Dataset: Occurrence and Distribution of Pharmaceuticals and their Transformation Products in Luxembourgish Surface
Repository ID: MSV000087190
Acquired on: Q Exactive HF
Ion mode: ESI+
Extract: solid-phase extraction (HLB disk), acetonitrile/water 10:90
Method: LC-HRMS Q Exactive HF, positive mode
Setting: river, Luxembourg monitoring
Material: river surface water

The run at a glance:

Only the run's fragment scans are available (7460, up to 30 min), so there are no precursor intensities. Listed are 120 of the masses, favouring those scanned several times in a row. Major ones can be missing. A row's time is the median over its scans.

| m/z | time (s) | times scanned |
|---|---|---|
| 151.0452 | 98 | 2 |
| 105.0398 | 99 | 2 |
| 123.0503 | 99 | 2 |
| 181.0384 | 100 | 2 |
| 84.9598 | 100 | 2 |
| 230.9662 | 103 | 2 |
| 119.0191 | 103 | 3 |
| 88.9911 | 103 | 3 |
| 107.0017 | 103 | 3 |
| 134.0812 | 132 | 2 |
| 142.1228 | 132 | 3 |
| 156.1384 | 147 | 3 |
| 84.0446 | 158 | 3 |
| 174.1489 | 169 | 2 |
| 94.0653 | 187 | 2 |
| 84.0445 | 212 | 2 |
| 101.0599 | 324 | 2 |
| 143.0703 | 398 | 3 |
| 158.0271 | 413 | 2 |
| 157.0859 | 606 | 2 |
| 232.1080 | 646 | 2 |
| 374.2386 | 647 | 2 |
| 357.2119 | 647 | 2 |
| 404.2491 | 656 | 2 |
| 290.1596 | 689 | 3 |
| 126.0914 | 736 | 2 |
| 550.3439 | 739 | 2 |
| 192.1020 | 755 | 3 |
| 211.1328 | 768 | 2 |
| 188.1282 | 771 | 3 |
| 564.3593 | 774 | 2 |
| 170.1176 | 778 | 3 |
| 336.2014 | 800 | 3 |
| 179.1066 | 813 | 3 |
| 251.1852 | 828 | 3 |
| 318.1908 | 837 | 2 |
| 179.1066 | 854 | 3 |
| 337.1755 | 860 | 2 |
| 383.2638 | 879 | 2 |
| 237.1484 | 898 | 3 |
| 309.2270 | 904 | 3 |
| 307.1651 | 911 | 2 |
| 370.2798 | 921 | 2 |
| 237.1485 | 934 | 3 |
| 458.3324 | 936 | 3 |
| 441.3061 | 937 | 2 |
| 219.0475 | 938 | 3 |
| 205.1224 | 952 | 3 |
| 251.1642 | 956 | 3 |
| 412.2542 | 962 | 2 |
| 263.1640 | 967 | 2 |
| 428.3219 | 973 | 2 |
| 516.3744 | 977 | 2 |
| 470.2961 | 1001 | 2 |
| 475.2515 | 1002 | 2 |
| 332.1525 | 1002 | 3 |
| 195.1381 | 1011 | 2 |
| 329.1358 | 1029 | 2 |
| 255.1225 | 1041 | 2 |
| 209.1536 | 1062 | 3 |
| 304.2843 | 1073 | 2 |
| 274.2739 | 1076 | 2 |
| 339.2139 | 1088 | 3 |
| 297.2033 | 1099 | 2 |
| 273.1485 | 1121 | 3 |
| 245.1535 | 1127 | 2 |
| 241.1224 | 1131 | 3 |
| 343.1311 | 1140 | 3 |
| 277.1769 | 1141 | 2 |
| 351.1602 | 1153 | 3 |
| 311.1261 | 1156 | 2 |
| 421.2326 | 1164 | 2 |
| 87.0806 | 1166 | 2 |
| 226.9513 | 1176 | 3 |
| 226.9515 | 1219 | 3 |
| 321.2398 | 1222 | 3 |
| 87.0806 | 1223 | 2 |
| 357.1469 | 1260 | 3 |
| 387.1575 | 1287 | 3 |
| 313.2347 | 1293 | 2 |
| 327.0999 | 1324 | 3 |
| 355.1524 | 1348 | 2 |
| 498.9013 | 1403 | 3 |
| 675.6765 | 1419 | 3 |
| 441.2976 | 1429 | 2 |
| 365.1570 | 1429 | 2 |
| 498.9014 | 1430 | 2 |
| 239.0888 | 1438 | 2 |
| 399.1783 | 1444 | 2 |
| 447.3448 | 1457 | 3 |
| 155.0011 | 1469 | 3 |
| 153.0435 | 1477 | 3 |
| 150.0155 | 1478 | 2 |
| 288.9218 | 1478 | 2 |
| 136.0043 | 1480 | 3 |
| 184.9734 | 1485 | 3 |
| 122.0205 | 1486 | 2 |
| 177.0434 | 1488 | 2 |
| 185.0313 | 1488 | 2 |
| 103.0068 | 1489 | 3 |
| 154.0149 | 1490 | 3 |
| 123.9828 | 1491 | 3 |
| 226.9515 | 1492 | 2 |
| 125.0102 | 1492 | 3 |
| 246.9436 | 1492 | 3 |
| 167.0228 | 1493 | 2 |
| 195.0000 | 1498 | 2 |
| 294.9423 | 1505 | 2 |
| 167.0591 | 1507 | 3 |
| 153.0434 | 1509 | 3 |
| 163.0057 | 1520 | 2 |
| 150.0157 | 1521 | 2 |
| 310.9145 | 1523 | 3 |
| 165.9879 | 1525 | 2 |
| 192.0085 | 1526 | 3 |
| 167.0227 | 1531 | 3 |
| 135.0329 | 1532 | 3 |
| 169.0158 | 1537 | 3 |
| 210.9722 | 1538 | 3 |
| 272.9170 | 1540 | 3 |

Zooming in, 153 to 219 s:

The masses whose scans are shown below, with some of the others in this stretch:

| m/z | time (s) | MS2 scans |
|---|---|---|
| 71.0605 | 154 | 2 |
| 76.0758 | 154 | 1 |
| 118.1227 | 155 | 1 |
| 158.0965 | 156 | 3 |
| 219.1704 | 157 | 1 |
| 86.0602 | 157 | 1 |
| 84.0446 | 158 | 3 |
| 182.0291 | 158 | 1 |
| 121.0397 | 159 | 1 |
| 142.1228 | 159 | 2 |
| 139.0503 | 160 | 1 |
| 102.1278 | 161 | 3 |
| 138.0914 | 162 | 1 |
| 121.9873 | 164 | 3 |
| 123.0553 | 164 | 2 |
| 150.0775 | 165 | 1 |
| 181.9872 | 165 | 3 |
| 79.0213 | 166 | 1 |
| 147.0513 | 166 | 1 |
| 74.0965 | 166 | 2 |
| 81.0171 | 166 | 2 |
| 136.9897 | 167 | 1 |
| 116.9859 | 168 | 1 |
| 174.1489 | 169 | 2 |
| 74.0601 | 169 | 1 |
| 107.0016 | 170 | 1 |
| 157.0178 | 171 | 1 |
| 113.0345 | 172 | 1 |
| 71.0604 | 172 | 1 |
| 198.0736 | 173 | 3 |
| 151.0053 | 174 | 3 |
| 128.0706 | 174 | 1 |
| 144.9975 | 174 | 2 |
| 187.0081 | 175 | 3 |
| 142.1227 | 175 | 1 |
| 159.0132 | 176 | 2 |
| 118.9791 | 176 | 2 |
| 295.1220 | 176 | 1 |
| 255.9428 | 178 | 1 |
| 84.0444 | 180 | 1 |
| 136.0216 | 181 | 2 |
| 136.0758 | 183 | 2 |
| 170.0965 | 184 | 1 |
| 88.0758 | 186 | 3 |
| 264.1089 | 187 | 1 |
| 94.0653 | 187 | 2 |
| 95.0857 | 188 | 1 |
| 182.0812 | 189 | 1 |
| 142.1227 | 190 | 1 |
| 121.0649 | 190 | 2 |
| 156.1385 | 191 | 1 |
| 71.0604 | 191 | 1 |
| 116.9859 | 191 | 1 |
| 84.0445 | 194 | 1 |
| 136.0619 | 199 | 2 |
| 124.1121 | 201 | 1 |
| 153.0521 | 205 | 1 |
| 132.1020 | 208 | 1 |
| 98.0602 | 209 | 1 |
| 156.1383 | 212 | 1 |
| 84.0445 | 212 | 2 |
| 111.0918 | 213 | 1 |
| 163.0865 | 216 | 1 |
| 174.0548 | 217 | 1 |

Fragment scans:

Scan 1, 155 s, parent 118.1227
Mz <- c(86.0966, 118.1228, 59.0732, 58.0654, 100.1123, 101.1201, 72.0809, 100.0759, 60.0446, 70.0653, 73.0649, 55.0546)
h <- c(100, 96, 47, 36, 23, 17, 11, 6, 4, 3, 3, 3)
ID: Ion formula C6H16NO+; adduct and structure open.
Annotated peaks:
  m/z 118.1228 precursor
  m/z 100.1123 C6H14N+
  m/z 86.0966 C5H12N+
  m/z 72.0809 C4H10N+
  m/z 60.0446 C2H6NO+
  m/z 58.0654 C3H8N+
Chance of each structure for C6H15NO [M+H]+:
  N,N-diethylethanamine oxide, CC[N+]([O-])(CC)CC 10%
  none of these 90%

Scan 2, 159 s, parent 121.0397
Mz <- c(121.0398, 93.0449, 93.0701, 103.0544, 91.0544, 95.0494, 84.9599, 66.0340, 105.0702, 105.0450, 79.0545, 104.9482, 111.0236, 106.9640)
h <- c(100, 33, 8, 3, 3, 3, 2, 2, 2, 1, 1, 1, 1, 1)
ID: Ion formula C6H5N2O+; adduct and structure open.
Annotated peaks:
  m/z 121.0398 precursor
  m/z 93.0449 C5H5N2+
  m/z 66.0340 C4H4N+

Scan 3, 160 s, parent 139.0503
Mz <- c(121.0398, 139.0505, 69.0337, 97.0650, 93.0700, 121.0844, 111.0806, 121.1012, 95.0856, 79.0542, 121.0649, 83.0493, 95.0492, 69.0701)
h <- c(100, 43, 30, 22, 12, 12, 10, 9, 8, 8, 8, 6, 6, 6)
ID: [M+H]+ of C6H6N2O2; best candidate, uncertain: Urocanic acid, O=C(O)C=Cc1cnc[nH]1.
Annotated peaks:
  m/z 139.0505 precursor
  m/z 121.0398 C6H5N2O+
  m/z 83.0493 C5H7O+
  m/z 69.0337 C4H5O+
Chance of each structure for C6H6N2O2 [M+H]+:
  Urocanic acid, O=C(O)C=Cc1cnc[nH]1 62%
  none of these 38%

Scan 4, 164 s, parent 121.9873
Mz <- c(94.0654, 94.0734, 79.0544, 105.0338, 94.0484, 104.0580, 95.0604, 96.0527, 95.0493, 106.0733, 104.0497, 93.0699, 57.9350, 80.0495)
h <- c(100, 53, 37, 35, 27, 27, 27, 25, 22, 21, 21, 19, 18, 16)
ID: Unassigned.

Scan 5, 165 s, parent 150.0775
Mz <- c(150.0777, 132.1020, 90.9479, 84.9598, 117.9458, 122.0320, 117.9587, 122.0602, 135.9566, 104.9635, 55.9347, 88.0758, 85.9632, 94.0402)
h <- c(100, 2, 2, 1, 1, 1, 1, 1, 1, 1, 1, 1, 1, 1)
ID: Ion formula probably C6H8N5+.

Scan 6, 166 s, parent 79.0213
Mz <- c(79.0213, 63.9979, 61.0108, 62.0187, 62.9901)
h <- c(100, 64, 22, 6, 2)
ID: C2H6OS, seen as [M+H]+; assigned to Dimethyl sulfoxide, C[S+](C)[O-].
Annotated peaks:
  m/z 79.0213 precursor
  m/z 61.0108 C2H5S+
Chance of each structure for C2H6OS [M+H]+:
  Dimethyl sulfoxide, C[S+](C)[O-] 90%
  none of these 10%

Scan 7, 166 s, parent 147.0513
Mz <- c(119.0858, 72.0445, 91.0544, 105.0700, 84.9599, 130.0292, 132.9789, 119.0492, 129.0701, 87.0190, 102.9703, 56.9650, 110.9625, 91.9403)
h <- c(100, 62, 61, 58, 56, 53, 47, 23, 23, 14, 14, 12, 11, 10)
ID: Fragments with one fitting formula: 72.0445 C3H6NO+.

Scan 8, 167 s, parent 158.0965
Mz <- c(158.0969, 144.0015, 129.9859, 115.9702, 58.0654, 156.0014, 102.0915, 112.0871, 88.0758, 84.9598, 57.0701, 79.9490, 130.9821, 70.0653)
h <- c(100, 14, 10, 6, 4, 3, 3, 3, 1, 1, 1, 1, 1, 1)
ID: Unassigned.

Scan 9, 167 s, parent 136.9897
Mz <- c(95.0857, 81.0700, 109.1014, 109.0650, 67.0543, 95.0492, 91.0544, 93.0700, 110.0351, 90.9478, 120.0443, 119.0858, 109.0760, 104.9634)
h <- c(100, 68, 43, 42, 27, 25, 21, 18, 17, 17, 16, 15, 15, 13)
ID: Precursor loses CH4O to 104.9634, C2H6O to 90.9478.

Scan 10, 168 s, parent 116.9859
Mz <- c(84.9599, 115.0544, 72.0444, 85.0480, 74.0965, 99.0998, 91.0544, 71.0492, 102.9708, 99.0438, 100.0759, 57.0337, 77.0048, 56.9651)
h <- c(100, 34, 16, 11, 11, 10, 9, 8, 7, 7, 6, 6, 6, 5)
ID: Reads as calcium adduct ion (CaC2H5O3+).

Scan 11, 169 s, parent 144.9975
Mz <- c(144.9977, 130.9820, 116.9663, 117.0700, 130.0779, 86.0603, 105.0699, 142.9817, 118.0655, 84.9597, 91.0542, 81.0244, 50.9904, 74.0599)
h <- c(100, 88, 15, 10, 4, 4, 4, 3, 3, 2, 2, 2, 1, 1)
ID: Likely inorganic or metal-containing ion.

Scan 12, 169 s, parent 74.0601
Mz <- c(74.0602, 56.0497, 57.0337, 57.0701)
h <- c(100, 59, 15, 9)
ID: Ion C3H8NO+, likely [M+H]+ of C3H7NO; structure open.
Annotated peaks:
  m/z 74.0602 precursor
  m/z 57.0337 C3H5O+
  m/z 56.0497 C3H6N+
Chance of each structure for C3H7NO [M+H]+:
  Aminoacetone, CC(=O)CN 51%
  none of these 49%

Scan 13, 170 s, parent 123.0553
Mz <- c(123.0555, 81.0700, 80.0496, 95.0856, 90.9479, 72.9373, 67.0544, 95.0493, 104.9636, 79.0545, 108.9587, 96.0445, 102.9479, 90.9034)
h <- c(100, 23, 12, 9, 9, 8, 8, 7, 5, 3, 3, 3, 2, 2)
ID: Ion formula C6H7N2O+; adduct and structure open.

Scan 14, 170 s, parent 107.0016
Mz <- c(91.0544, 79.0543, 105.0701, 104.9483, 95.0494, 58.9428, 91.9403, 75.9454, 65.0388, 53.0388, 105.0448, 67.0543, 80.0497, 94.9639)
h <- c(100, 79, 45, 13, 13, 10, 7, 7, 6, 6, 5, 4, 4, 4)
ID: Unknown.

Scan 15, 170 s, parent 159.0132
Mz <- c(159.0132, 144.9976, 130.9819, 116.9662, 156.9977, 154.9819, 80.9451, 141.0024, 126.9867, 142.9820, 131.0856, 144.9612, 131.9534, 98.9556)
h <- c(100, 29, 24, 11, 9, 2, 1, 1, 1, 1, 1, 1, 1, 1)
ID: Precursor loses C2H4 to 130.9819, C3H6 to 116.9662.

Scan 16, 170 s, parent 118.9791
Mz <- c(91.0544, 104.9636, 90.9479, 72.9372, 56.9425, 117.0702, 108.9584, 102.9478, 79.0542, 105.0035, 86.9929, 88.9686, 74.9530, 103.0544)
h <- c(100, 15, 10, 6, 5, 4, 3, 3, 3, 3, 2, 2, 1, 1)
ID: Precursor loses C2H4 to 90.9479.

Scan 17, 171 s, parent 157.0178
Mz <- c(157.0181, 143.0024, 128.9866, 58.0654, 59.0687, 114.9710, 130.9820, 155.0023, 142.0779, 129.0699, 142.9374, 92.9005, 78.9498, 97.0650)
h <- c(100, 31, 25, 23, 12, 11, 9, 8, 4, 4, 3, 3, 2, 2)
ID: Precursor loses C2H4 to 128.9866, C3H6 to 114.9710.

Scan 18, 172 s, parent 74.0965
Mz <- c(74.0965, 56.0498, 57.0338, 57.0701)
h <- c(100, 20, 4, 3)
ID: Ion formula probably C4H12N+. May be an in-source fragment.

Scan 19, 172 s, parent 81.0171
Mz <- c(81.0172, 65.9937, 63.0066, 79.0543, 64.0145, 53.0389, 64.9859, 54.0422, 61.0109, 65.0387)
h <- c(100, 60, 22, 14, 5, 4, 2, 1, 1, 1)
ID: Precursor loses H2O to 63.0066.

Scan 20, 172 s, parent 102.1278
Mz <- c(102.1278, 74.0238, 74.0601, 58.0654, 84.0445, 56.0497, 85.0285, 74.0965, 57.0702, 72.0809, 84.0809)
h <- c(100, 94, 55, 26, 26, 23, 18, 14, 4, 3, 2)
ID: Ion C6H16N+, likely [M+H]+ of C6H15N; structure open.

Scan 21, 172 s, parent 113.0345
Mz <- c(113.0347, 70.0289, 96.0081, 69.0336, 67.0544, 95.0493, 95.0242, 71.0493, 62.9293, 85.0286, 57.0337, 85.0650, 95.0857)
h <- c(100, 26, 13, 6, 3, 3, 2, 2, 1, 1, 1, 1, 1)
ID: [M+H]+ of C4H4N2O2, probably Uracil, O=c1cc[nH]c(=O)[nH]1. Class: Diazines.
Annotated peaks:
  m/z 113.0347 precursor
  m/z 96.0081 C4H2NO2+
  m/z 95.0242 C4H3N2O+
  m/z 70.0289 C3H4NO+
  m/z 57.0337 C3H5O+
Chance of each structure for C4H4N2O2 [M+H]+:
  Uracil, O=c1cc[nH]c(=O)[nH]1 78%
  none of these 22%

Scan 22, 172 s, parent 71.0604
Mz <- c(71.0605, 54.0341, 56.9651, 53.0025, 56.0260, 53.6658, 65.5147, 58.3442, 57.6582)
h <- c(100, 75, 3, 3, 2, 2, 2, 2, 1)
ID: [M+H]+ of C3H6N2; a weak lead is Aminopropionitrile, N#CCCN or something close to it. Class: Organonitrogen compounds.
Annotated peaks:
  m/z 71.0605 precursor
  m/z 54.0341 C3H4N+
Chance of each structure for C3H6N2 [M+H]+:
  Aminopropionitrile, N#CCCN 47%
  none of these 53%

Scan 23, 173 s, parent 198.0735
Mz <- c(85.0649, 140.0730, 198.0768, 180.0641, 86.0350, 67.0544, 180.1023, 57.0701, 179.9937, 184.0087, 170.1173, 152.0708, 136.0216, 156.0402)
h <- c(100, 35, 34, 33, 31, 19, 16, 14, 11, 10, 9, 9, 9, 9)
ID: Ion formula probably C7H13NNaO4+.
Annotated peaks:
  m/z 180.0641 C7H11NNaO3+
  m/z 85.0649 C5H9O+
  m/z 67.0544 C5H7+
  m/z 57.0701 C4H9+

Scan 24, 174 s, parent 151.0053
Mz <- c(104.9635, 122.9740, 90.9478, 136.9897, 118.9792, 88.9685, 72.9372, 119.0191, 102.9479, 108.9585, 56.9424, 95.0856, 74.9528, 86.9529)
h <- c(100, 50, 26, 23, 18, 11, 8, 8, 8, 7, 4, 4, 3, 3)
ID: Likely inorganic or metal-containing ion.

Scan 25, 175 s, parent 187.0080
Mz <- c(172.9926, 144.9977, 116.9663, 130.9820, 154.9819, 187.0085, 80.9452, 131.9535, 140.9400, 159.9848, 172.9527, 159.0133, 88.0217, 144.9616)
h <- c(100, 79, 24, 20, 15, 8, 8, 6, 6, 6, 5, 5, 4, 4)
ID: Precursor loses CH4O to 154.9819, C2H2O to 144.9977.

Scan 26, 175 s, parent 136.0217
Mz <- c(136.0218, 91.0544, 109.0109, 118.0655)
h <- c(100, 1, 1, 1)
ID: Ion formula C7H6NS+; adduct and structure open.

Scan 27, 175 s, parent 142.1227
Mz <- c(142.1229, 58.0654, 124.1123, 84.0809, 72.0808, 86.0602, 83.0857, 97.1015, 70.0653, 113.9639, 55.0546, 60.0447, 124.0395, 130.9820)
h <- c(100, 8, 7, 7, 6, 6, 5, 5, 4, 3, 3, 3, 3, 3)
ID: Ion formula C8H16NO+; adduct and structure open.
Annotated peaks:
  m/z 142.1229 precursor
  m/z 124.1123 C8H14N+
  m/z 97.1015 C7H13+
  m/z 86.0602 C4H8NO+
  m/z 84.0809 C5H10N+
  m/z 83.0857 C6H11+
  m/z 72.0808 C4H10N+
  m/z 70.0653 C4H8N+
  m/z 60.0447 C2H6NO+
  m/z 58.0654 C3H8N+
  m/z 55.0546 C4H7+

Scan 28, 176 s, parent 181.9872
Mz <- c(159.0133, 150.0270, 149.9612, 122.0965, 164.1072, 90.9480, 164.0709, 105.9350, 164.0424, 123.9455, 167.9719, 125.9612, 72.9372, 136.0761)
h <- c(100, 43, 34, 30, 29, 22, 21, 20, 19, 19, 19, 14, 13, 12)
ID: Likely inorganic or metal-containing ion. This scan alone may not settle the call.

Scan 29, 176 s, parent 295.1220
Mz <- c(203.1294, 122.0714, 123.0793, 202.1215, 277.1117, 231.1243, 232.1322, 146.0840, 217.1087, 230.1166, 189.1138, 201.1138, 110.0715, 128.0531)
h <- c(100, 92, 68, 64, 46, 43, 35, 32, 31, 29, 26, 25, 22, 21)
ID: Formula candidates: C13H19N4O2S+, score 0.79. If right, neutral C13H18N4O2S, [M+H]+. If C13H19N4O2S+: peaks explained: 277.1117 C13H17N4OS+, 231.1243 C12H15N4O+, 217.1087 C11H13N4O+, 203.1294 C11H15N4+, 201.1138 C11H13N4+, 189.1138 C10H13N4+, 128.0531 C6H10NS+, 122.0714 C6H8N3+, 110.0715 C5H8N3+. Precursor loses H2O to 277.1117.

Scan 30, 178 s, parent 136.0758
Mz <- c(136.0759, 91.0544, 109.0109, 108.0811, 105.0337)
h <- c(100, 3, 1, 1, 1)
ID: Ion formula C8H10NO+; adduct and structure open.
Annotated peaks:
  m/z 136.0759 precursor
  m/z 108.0811 C7H10N+
  m/z 105.0337 C7H5O+
  m/z 91.0544 C7H7+

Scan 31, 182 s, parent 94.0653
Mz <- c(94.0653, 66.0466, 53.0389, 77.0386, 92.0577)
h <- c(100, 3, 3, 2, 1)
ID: Ion formula C6H8N+; adduct and structure open.
Annotated peaks:
  m/z 94.0653 precursor
  m/z 77.0386 C6H5+
  m/z 53.0389 C4H5+

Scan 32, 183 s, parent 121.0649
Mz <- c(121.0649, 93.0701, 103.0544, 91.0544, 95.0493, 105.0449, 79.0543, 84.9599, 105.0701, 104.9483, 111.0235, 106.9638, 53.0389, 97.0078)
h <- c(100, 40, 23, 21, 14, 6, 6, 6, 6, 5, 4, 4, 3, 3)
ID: Ion formula C8H9O+; adduct and structure open.
Annotated peaks:
  m/z 121.0649 precursor
  m/z 103.0544 C8H7+
  m/z 95.0493 C6H7O+
  m/z 93.0701 C7H9+
  m/z 91.0544 C7H7+
  m/z 79.0543 C6H7+
  m/z 53.0389 C4H5+

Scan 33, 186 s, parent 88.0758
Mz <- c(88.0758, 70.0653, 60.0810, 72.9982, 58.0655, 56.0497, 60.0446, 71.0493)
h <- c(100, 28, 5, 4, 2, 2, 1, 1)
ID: Ion C4H10NO+, likely [M+H]+ of C4H9NO; structure open.
Annotated peaks:
  m/z 88.0758 precursor
  m/z 70.0653 C4H8N+
  m/z 60.0810 C3H10N+
  m/z 60.0446 C2H6NO+
  m/z 58.0655 C3H8N+
  m/z 56.0497 C3H6N+
Chance of each structure for C4H9NO [M+H]+:
  3-iminobutan-2-ol, CC(=N)C(C)O 7%
  4-iminobutan-2-ol, CC(O)CC=N 7%
  4-iminobutan-1-ol, N=CCCCO 5%
  none of these 81%

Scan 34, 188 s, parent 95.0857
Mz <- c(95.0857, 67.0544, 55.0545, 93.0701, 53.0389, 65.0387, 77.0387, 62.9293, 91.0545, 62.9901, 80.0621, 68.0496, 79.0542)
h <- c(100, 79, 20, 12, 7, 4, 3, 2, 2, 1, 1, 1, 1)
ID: Ion formula C7H11+; adduct and structure open.
Annotated peaks:
  m/z 95.0857 precursor
  m/z 67.0544 C5H7+
  m/z 65.0387 C5H5+
  m/z 55.0545 C4H7+
  m/z 53.0389 C4H5+
Chance of each structure for C7H12O [M+H-H2O]+:
  2E,4Z-Heptadien-1-ol, CCC=CC=CCO 11%
  none of these 89%

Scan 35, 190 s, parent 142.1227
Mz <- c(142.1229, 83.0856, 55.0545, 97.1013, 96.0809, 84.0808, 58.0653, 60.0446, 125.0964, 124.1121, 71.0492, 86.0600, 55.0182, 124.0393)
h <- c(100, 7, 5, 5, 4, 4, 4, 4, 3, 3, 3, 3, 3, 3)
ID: Ion formula C8H16NO+; adduct and structure open. Class: Carboxylic acids and derivatives.
Annotated peaks:
  m/z 142.1229 precursor
  m/z 125.0964 C8H13O+
  m/z 124.1121 C8H14N+
  m/z 97.1013 C7H13+
  m/z 96.0809 C6H10N+
  m/z 86.0600 C4H8NO+
  m/z 84.0808 C5H10N+
  m/z 83.0856 C6H11+
  m/z 71.0492 C4H7O+
  m/z 60.0446 C2H6NO+
  m/z 58.0653 C3H8N+
  m/z 55.0545 C4H7+
  m/z 55.0182 C3H3O+

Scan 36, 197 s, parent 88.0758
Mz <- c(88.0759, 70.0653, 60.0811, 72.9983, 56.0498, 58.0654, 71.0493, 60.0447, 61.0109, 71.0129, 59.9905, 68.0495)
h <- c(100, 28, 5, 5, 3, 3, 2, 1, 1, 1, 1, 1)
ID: Ion formula C4H10NO+; adduct and structure open.
Annotated peaks:
  m/z 88.0759 precursor
  m/z 71.0493 C4H7O+
  m/z 70.0653 C4H8N+
  m/z 60.0811 C3H10N+
  m/z 60.0447 C2H6NO+
  m/z 58.0654 C3H8N+
  m/z 56.0498 C3H6N+

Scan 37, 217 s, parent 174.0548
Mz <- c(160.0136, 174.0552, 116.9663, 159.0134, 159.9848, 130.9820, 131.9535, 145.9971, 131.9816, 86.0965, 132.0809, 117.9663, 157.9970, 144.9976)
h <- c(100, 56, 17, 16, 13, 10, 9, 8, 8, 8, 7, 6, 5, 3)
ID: No confident match or formula.

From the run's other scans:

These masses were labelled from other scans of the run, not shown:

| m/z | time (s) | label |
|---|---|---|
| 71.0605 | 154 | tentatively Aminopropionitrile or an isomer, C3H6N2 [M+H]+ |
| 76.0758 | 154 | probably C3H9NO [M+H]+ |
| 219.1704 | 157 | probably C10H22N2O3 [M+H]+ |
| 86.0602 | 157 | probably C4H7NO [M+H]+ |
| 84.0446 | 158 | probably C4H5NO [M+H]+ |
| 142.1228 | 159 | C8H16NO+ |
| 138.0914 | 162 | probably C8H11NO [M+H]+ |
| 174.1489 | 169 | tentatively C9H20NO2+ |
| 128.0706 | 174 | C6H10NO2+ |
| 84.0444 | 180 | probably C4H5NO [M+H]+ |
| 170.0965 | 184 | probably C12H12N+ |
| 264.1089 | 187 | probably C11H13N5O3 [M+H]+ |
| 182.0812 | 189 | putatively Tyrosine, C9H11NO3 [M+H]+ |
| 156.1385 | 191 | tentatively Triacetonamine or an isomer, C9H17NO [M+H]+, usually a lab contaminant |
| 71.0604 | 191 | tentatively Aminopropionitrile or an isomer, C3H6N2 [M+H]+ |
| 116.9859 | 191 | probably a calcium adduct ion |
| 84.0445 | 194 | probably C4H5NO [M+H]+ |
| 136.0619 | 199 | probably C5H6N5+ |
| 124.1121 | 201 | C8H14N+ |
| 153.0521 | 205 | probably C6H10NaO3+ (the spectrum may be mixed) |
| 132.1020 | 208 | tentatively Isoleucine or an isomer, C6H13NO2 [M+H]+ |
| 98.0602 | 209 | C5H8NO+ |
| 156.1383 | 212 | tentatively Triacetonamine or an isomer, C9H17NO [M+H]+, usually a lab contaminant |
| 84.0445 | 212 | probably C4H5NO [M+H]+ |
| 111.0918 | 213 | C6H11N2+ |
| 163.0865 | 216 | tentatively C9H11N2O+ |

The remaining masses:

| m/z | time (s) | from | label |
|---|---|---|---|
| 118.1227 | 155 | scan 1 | C6H16NO+ |
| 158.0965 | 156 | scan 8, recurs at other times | unassigned (perhaps background, or a peak's tail) |
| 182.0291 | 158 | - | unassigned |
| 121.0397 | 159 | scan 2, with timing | probably [M+H-H2O]+ of the molecule that gives 139.0503 (tentatively Urocanic acid) |
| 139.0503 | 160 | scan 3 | tentatively Urocanic acid, C6H6N2O2 [M+H]+ |
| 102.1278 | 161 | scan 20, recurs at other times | probably C6H15N [M+H]+ (perhaps background, or a peak's tail) |
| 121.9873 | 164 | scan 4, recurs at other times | unassigned (perhaps background, or a peak's tail) |
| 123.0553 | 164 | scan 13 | probably C6H7N2O+ |
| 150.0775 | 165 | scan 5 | tentatively C6H8N5+ |
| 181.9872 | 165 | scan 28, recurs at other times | probably an inorganic or metal-containing ion (perhaps background, or a peak's tail) |
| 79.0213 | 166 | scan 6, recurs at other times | Dimethyl sulfoxide, C2H6OS [M+H]+, usually a lab contaminant (perhaps background, or a peak's tail) |
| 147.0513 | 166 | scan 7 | unassigned |
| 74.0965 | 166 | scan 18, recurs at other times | tentatively C4H12N+ (perhaps background, or a peak's tail) |
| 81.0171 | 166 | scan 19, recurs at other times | unassigned (perhaps background, or a peak's tail) |
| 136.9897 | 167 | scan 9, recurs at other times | unassigned (perhaps background, or a peak's tail) |
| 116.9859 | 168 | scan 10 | probably a calcium adduct ion |
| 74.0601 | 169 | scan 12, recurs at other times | probably C3H7NO [M+H]+ (perhaps background, or a peak's tail) |
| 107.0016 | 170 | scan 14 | unassigned |
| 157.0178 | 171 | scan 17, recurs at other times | unassigned (perhaps background, or a peak's tail) |
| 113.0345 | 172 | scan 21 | likely Uracil, C4H4N2O2 [M+H]+ |
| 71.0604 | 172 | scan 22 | tentatively Aminopropionitrile or an isomer, C3H6N2 [M+H]+ |
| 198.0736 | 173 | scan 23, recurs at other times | tentatively C7H13NNaO4+ (perhaps background, or a peak's tail) |
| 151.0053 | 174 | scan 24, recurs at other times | probably an inorganic or metal-containing ion (perhaps background, or a peak's tail) |
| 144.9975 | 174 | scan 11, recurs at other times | probably an inorganic or metal-containing ion (perhaps background, or a peak's tail) |
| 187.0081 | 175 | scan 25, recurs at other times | unassigned (perhaps background, or a peak's tail) |
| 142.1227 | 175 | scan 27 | C8H16NO+ |
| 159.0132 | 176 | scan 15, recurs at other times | unassigned (perhaps background, or a peak's tail) |
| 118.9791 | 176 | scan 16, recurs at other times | unassigned (perhaps background, or a peak's tail) |
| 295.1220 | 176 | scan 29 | unassigned |
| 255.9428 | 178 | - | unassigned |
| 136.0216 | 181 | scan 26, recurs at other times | probably C7H6NS+ (perhaps background, or a peak's tail) |
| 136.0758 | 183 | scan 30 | C8H10NO+ |
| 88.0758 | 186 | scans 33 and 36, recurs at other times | probably C4H9NO [M+H]+ (perhaps background, or a peak's tail) |
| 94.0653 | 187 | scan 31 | C6H8N+ |
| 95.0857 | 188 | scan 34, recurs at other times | C7H11+ (perhaps background, or a peak's tail) |
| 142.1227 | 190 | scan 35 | C8H16NO+ |
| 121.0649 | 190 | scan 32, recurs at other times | C8H9O+ (perhaps background, or a peak's tail) |
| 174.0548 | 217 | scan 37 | unassigned |

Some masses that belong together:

- At 160 s, 2 masses probably come from one molecule, tentatively Urocanic acid (C6H6N2O2): 139.0503 [M+H]+ and 121.0397 [M+H-H2O]+.